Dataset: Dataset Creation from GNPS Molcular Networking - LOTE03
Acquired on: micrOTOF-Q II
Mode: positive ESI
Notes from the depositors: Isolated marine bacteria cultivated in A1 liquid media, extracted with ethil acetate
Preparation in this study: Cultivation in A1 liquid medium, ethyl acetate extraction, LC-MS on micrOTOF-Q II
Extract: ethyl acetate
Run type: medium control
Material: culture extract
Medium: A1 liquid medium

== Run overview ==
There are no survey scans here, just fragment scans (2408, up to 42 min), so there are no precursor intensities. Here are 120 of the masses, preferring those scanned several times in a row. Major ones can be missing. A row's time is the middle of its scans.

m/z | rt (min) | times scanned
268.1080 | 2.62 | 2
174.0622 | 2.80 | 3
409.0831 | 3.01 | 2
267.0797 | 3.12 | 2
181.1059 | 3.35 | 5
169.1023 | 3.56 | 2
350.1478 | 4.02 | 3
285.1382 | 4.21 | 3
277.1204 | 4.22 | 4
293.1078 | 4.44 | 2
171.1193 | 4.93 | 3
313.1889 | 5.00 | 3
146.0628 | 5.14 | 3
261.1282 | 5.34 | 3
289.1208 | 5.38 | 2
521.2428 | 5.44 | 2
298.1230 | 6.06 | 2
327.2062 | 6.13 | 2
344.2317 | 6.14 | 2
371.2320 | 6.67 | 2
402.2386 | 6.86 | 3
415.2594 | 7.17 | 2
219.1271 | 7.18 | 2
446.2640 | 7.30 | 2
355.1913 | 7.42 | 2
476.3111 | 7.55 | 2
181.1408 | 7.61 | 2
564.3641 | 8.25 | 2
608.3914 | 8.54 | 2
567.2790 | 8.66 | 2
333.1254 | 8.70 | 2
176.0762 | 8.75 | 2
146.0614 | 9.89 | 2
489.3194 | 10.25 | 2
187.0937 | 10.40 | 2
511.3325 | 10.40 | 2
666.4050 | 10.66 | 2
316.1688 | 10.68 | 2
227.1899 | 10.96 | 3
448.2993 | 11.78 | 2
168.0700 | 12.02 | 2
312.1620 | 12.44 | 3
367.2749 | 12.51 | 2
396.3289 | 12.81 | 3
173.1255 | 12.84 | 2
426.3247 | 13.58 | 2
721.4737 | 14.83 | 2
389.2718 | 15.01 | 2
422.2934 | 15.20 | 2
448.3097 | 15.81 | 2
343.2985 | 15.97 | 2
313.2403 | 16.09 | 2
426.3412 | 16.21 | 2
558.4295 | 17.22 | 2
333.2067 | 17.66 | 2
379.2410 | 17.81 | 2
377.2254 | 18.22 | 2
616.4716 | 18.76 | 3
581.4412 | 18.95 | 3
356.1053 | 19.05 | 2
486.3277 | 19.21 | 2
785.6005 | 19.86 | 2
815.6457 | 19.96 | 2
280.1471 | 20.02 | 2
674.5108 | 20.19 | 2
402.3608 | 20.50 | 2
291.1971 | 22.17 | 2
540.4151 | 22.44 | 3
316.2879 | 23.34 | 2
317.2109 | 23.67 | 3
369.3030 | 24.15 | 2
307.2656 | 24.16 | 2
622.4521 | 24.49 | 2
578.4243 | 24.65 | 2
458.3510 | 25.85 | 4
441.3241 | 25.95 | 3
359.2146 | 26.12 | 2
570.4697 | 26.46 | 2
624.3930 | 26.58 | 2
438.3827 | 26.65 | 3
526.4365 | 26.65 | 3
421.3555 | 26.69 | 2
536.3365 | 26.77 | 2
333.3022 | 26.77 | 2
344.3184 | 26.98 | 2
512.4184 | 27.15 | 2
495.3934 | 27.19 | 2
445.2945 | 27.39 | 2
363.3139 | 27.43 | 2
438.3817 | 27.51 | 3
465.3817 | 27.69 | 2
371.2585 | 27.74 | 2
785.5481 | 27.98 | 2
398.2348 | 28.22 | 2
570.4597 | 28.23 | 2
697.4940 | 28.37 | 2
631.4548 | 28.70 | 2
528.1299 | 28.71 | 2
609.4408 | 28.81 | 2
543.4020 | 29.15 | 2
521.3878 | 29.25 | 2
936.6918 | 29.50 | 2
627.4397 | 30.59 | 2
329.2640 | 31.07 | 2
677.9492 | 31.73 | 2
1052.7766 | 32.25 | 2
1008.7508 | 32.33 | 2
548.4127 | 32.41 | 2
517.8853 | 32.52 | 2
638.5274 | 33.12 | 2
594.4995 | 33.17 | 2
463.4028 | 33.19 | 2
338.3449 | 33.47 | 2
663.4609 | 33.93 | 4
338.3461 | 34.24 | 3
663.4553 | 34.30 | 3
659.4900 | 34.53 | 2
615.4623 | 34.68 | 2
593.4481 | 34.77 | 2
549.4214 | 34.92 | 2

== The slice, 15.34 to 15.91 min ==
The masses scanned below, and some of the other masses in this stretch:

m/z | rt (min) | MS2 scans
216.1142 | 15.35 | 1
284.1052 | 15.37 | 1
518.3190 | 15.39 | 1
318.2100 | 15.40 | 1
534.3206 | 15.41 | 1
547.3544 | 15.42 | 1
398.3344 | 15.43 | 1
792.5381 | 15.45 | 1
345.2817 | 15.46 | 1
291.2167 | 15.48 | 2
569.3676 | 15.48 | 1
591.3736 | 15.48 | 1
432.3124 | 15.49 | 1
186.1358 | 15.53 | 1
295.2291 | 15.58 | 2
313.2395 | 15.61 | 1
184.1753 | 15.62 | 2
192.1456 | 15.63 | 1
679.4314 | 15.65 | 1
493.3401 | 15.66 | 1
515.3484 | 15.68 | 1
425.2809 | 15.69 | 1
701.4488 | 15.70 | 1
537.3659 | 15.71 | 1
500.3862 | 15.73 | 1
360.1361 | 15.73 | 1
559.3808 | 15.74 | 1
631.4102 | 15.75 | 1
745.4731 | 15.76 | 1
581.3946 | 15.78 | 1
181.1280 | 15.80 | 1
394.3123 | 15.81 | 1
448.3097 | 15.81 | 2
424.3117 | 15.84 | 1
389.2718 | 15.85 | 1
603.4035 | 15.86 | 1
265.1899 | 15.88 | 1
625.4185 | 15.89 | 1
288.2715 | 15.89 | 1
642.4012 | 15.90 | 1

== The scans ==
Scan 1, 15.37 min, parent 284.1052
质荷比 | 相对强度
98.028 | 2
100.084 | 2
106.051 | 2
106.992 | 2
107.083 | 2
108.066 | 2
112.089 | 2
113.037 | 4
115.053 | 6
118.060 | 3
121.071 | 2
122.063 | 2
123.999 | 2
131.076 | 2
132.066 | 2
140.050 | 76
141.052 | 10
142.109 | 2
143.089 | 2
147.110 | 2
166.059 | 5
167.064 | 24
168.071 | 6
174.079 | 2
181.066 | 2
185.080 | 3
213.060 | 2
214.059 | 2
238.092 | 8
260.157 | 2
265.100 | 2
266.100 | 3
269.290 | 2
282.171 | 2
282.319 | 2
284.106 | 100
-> Ion formula probably C15H14N3O3+. Estimated probability 0.65.
Peaks: 284.106 = C15H14N3O3+ (precursor); 140.050 = C10H6N+ (loss of C5H8N2O3); 118.060 = C3H8N3O2+ (loss of C12H6O)
Chance of each structure for C15H13N3O3 [M+H]+: 2-(9H-pyrido[3,4-b]indole-3-carbonylamino)propanoic acid, CC(NC(=O)c1cc2c(cn1)[nH]c1ccccc12)C(=O)O 43%; CNC(=O)c1nc(C(=O)OC)cc2c1[nH]c1ccccc12 5%; not listed 52%

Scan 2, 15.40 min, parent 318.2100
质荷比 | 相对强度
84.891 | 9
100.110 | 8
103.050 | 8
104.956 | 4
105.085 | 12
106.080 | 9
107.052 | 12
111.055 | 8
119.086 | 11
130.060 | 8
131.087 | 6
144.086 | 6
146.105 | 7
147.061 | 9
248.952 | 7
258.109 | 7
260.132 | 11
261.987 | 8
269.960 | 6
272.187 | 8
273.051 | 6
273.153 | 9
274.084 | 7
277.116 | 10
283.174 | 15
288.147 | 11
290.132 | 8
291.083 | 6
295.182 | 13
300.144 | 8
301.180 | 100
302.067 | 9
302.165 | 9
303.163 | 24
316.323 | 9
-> Ion formula probably C19H28NO3+. Estimated probability 0.86.
Peaks: 301.180 = C19H25O3+ (loss of NH3); 119.086 = C9H11+ (loss of C10H17NO3)
Chance of each structure for C19H24O3 [M+NH4]+: adrenosterone, CC12CC(=O)C3C(CCC4=CC(=O)CCC43C)C1CCC2=O 26%; 2-methoxyestrone, COc1cc2c(cc1O)CCC1C2CCC2(C)C(=O)CCC12 4%; CC12CCC3C(CC=C4CC(=O)CCC43C=O)C1CCC2=O 3%; not listed 67%

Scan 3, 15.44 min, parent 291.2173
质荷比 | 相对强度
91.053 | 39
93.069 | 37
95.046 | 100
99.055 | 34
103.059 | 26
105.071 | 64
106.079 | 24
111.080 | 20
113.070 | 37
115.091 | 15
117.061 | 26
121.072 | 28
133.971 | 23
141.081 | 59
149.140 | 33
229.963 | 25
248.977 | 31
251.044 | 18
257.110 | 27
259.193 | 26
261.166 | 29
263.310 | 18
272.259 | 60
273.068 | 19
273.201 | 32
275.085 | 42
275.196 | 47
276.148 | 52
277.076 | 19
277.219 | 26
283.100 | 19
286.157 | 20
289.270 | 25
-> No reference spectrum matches. Formula: undetermined. By mass alone: 149.140 C5H17N4O+, 99.055 C4H7N2O+.

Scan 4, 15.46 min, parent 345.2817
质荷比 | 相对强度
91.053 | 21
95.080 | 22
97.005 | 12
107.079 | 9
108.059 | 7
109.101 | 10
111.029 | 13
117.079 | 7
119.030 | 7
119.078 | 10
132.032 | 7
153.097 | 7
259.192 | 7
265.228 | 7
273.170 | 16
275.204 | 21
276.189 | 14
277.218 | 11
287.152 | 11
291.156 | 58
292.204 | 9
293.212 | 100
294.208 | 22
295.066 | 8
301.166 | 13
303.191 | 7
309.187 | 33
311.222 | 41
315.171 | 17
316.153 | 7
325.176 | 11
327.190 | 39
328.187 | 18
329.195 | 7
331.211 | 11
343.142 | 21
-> Ion formula probably C23H37O2+. Some main peaks are unassigned, so the spectrum may be mixed.

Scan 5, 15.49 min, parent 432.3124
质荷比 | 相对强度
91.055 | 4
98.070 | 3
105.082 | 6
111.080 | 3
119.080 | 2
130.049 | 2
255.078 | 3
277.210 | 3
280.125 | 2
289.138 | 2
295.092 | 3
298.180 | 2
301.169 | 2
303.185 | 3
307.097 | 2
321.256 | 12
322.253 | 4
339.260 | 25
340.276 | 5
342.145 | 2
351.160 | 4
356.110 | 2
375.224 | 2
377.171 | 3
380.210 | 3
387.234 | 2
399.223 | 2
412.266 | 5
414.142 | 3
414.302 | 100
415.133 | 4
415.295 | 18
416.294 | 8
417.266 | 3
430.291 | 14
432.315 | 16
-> Ion formula probably C26H42NO4+. Estimated probability 0.87.
Peaks: 432.315 = C26H42NO4+ (precursor); 414.302 = C26H40NO3+ (loss of H2O); 321.256 = C24H33+

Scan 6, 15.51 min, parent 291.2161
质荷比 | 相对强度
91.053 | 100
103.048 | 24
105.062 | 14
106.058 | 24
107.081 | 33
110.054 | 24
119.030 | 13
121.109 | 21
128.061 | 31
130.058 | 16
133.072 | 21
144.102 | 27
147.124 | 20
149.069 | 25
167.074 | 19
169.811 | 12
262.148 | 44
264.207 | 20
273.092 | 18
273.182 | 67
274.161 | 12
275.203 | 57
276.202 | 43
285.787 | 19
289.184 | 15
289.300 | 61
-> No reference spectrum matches. Formula: undetermined. By mass alone: 147.124 C5H15N4O+.

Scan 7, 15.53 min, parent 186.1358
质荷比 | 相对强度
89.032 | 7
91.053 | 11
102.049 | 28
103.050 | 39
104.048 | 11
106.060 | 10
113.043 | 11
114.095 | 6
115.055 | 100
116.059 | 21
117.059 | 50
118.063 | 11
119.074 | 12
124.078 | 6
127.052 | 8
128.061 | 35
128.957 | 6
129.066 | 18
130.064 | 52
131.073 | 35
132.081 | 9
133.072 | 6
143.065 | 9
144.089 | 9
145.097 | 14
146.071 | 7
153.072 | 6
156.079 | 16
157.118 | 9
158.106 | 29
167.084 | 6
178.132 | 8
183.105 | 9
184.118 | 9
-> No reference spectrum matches. Formula: undetermined. By mass alone: 145.097 C6H13N2O2+.

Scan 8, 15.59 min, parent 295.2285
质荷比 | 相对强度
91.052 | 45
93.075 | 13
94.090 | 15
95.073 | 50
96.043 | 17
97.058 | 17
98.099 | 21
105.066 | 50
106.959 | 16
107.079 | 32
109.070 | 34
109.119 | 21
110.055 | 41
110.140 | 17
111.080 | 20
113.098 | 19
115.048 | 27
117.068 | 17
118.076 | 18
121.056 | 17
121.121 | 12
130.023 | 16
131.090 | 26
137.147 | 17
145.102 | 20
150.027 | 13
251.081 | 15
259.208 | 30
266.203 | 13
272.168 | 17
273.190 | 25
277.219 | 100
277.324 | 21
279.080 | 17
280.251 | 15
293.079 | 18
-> Ion formula C18H31O3+; adduct and structure open. Some main peaks are unassigned, so the spectrum may be mixed.

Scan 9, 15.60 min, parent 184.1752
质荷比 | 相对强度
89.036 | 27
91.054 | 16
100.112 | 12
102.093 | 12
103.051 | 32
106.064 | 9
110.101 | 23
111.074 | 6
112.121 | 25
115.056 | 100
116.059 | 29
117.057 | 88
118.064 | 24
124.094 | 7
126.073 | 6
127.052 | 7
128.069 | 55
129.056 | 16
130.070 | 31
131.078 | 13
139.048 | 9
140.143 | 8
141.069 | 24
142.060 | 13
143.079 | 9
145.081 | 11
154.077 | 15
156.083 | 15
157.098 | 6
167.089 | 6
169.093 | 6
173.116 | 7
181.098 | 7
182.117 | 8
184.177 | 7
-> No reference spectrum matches. Formula: undetermined.

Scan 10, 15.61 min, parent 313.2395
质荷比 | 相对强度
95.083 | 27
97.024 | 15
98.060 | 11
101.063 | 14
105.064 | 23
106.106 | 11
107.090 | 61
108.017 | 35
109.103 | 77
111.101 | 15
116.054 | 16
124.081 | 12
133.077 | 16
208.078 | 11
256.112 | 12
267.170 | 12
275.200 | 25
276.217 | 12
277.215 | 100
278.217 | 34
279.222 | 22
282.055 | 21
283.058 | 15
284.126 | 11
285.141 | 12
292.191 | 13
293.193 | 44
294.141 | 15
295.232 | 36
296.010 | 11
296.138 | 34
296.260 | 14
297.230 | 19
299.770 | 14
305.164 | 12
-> Ion formula C18H33O4+; adduct and structure open. Some main peaks are unassigned, so the spectrum may be mixed.

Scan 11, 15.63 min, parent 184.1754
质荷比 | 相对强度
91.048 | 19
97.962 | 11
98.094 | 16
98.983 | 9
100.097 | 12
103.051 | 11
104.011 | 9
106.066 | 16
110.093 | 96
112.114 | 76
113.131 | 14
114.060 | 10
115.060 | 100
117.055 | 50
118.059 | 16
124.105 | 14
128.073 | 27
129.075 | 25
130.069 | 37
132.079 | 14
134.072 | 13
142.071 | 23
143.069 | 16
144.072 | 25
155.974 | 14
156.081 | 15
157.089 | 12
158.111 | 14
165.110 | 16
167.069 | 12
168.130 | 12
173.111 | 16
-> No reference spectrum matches. Formula: undetermined.

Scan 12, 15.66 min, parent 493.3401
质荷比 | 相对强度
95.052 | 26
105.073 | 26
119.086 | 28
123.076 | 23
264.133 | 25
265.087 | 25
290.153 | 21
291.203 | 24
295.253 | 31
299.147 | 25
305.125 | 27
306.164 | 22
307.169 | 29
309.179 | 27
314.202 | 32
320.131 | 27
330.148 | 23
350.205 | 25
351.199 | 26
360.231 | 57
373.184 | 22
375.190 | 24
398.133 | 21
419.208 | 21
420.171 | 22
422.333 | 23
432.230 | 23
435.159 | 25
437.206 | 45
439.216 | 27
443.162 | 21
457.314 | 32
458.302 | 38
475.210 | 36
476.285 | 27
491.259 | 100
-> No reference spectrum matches. Formula: undetermined. Losses from the precursor: H2O + NH3 to 458.302, 2 H2O to 457.314. By mass alone: 119.086 C9H11+.

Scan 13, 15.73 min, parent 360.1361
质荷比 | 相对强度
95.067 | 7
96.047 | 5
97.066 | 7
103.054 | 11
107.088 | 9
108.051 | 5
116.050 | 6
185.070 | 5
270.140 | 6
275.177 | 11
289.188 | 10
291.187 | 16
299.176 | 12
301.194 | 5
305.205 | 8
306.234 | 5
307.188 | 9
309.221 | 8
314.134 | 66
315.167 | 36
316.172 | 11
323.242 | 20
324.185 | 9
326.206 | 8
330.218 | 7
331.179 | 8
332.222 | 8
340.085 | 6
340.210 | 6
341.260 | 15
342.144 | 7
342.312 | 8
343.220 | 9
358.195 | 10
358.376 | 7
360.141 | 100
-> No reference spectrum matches. Formula: undetermined. By mass alone: 116.050 C8H6N+, 103.054 C8H7+, 97.066 C6H9O+.

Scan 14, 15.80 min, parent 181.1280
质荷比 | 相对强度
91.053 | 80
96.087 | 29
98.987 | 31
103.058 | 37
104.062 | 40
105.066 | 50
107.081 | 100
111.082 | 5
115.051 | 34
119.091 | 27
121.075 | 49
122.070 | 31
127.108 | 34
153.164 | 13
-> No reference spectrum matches. Formula: undetermined. By mass alone: 107.081 C3H11N2O2+, 105.066 C3H9N2O2+.

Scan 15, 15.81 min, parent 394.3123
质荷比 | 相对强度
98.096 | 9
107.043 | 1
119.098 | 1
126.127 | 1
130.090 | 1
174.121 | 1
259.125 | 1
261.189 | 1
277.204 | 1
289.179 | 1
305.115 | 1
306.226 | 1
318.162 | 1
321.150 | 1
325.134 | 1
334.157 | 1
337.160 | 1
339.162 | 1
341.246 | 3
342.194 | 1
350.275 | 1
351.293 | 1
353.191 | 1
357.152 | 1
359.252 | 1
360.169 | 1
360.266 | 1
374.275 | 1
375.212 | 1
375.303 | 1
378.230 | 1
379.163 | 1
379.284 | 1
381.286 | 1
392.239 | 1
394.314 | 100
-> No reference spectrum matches. Formula: undetermined. By mass alone: 126.127 C8H16N+, 98.096 C6H12N+.

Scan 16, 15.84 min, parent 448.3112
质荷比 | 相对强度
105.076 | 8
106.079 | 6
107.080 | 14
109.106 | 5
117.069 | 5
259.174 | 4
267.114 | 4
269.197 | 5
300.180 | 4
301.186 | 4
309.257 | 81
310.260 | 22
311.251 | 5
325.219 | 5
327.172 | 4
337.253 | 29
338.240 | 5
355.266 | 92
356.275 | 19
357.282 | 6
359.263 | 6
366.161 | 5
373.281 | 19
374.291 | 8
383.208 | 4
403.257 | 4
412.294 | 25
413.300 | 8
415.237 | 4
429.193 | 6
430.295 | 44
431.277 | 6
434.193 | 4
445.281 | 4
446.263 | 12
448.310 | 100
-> Ion C26H42NO5+, likely [M+H]+ of C26H41NO5; structure open. Estimated probability 0.79. Class: Steroids and steroid derivatives.
Peaks: 448.310 = C26H42NO5+ (precursor); 431.277 = C26H39O5+ (loss of NH3); 430.295 = C26H40NO4+ (loss of H2O); 355.266 = C24H35O2+ (loss of C2H7NO3); 337.253 = C24H33O+; 309.257 = C23H33+ (loss of C3H9NO5); 300.180 = C15H26NO5+ (loss of C11H16); 117.069 = C9H9+

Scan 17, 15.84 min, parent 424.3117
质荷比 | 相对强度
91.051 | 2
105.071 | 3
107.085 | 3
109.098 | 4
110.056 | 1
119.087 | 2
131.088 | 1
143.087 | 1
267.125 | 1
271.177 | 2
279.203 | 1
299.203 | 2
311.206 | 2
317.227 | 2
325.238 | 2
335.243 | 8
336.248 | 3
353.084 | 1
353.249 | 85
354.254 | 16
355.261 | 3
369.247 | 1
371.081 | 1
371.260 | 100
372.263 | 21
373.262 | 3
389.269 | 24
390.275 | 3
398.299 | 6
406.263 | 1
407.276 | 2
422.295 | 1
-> [M+NH4]+ of C24H38O5; best candidate, uncertain: 7-Ketodeoxycholic acid, CC(CCC(=O)O)C1CCC2C3C(=O)CC4CC(O)CCC4(C)C3CC(O)C12C. Estimated probability 0.55. Class: Steroids and steroid derivatives.
Peaks: 389.269 = C24H37O4+ (loss of H2O + NH3); 371.260 = C24H35O3+ (loss of 2 H2O + NH3); 353.249 = C24H33O2+
Chance of each structure for C24H38O5 [M+NH4]+: 7-Ketodeoxycholic acid, CC(CCC(=O)O)C1CCC2C3C(=O)CC4CC(O)CCC4(C)C3CC(O)C12C 55%; CC(CCC(=O)O)C1CCC2C3C(O)CC4CC(O)CCC4(C)C3C(=O)CC12C 4%; not listed 41%

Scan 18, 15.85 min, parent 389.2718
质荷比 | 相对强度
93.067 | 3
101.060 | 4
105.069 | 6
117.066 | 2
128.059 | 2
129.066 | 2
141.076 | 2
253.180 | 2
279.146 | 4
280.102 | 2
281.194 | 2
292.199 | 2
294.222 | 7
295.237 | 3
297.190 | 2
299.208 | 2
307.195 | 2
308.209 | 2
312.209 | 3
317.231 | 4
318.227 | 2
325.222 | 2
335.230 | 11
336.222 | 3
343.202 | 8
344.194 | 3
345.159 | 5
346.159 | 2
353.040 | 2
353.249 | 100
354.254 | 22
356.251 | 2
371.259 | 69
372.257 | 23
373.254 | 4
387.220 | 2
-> Appears at about the same time as scan 17, and together they fit one molecule, C24H38O5, as [M+NH4]+ there and [M+H-H2O]+ here. So this ion is probably C24H37O4+.
Peaks: 371.259 = C24H35O3+ (loss of H2O); 353.249 = C24H33O2+ (loss of 2 H2O); 105.069 = C8H9+

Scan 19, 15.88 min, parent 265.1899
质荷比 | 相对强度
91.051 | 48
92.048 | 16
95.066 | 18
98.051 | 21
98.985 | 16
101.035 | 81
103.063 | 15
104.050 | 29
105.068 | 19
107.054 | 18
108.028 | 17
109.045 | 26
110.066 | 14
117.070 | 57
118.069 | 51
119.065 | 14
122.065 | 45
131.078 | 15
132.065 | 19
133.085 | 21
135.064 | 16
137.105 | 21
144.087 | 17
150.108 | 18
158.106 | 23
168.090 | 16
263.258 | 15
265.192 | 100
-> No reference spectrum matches. Formula: undetermined. By mass alone: 117.070 C9H9+, 104.050 C7H6N+.

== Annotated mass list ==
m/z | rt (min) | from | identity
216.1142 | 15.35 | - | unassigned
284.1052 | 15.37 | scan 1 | tentatively C15H14N3O3+
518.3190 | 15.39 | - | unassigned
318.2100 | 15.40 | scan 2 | tentatively C19H28NO3+
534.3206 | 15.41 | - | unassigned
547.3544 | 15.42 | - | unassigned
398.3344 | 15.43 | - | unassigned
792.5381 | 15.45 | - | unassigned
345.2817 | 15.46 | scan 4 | tentatively C23H37O2+ (the spectrum may be mixed)
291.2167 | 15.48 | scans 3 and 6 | unassigned
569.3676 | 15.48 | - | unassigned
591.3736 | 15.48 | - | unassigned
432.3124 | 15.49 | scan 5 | tentatively C26H42NO4+
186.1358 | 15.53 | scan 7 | unassigned
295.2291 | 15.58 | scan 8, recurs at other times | probably C18H31O3+ (the spectrum may be mixed) (perhaps background, or a peak's tail)
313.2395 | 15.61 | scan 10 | probably C18H33O4+ (the spectrum may be mixed)
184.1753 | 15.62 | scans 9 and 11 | unassigned
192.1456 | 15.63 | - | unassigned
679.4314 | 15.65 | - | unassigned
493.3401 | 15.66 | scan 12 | unassigned
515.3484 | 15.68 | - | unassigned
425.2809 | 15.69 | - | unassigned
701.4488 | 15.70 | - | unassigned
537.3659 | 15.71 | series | likely a PEG-type polymer or detergent, in a series 44.026 Da apart in neutral mass
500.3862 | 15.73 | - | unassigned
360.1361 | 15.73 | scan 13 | unassigned
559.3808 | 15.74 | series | likely a PEG-type polymer or detergent, in a series 44.026 Da apart in neutral mass
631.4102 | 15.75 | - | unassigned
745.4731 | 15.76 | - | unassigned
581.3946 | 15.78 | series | likely a PEG-type polymer or detergent, in a series 44.026 Da apart in neutral mass
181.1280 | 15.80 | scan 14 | unassigned
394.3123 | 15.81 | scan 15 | unassigned
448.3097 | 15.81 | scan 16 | probably C26H41NO5 [M+H]+
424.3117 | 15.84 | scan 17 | tentatively 7-Ketodeoxycholic acid, C24H38O5 [M+NH4]+
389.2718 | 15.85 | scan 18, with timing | probably [M+H-H2O]+ of the molecule that gives 424.3117 (tentatively 7-Ketodeoxycholic acid)
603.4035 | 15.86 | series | likely a PEG-type polymer or detergent, in a series 44.026 Da apart in neutral mass
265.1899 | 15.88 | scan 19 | unassigned
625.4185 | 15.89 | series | likely a PEG-type polymer or detergent, in a series 44.026 Da apart in neutral mass
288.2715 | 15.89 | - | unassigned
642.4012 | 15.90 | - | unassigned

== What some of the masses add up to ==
- At 15.84 min, 2 masses probably come from one molecule, tentatively 7-Ketodeoxycholic acid (C24H38O5): 424.3117 [M+NH4]+ and 389.2718 [M+H-H2O]+.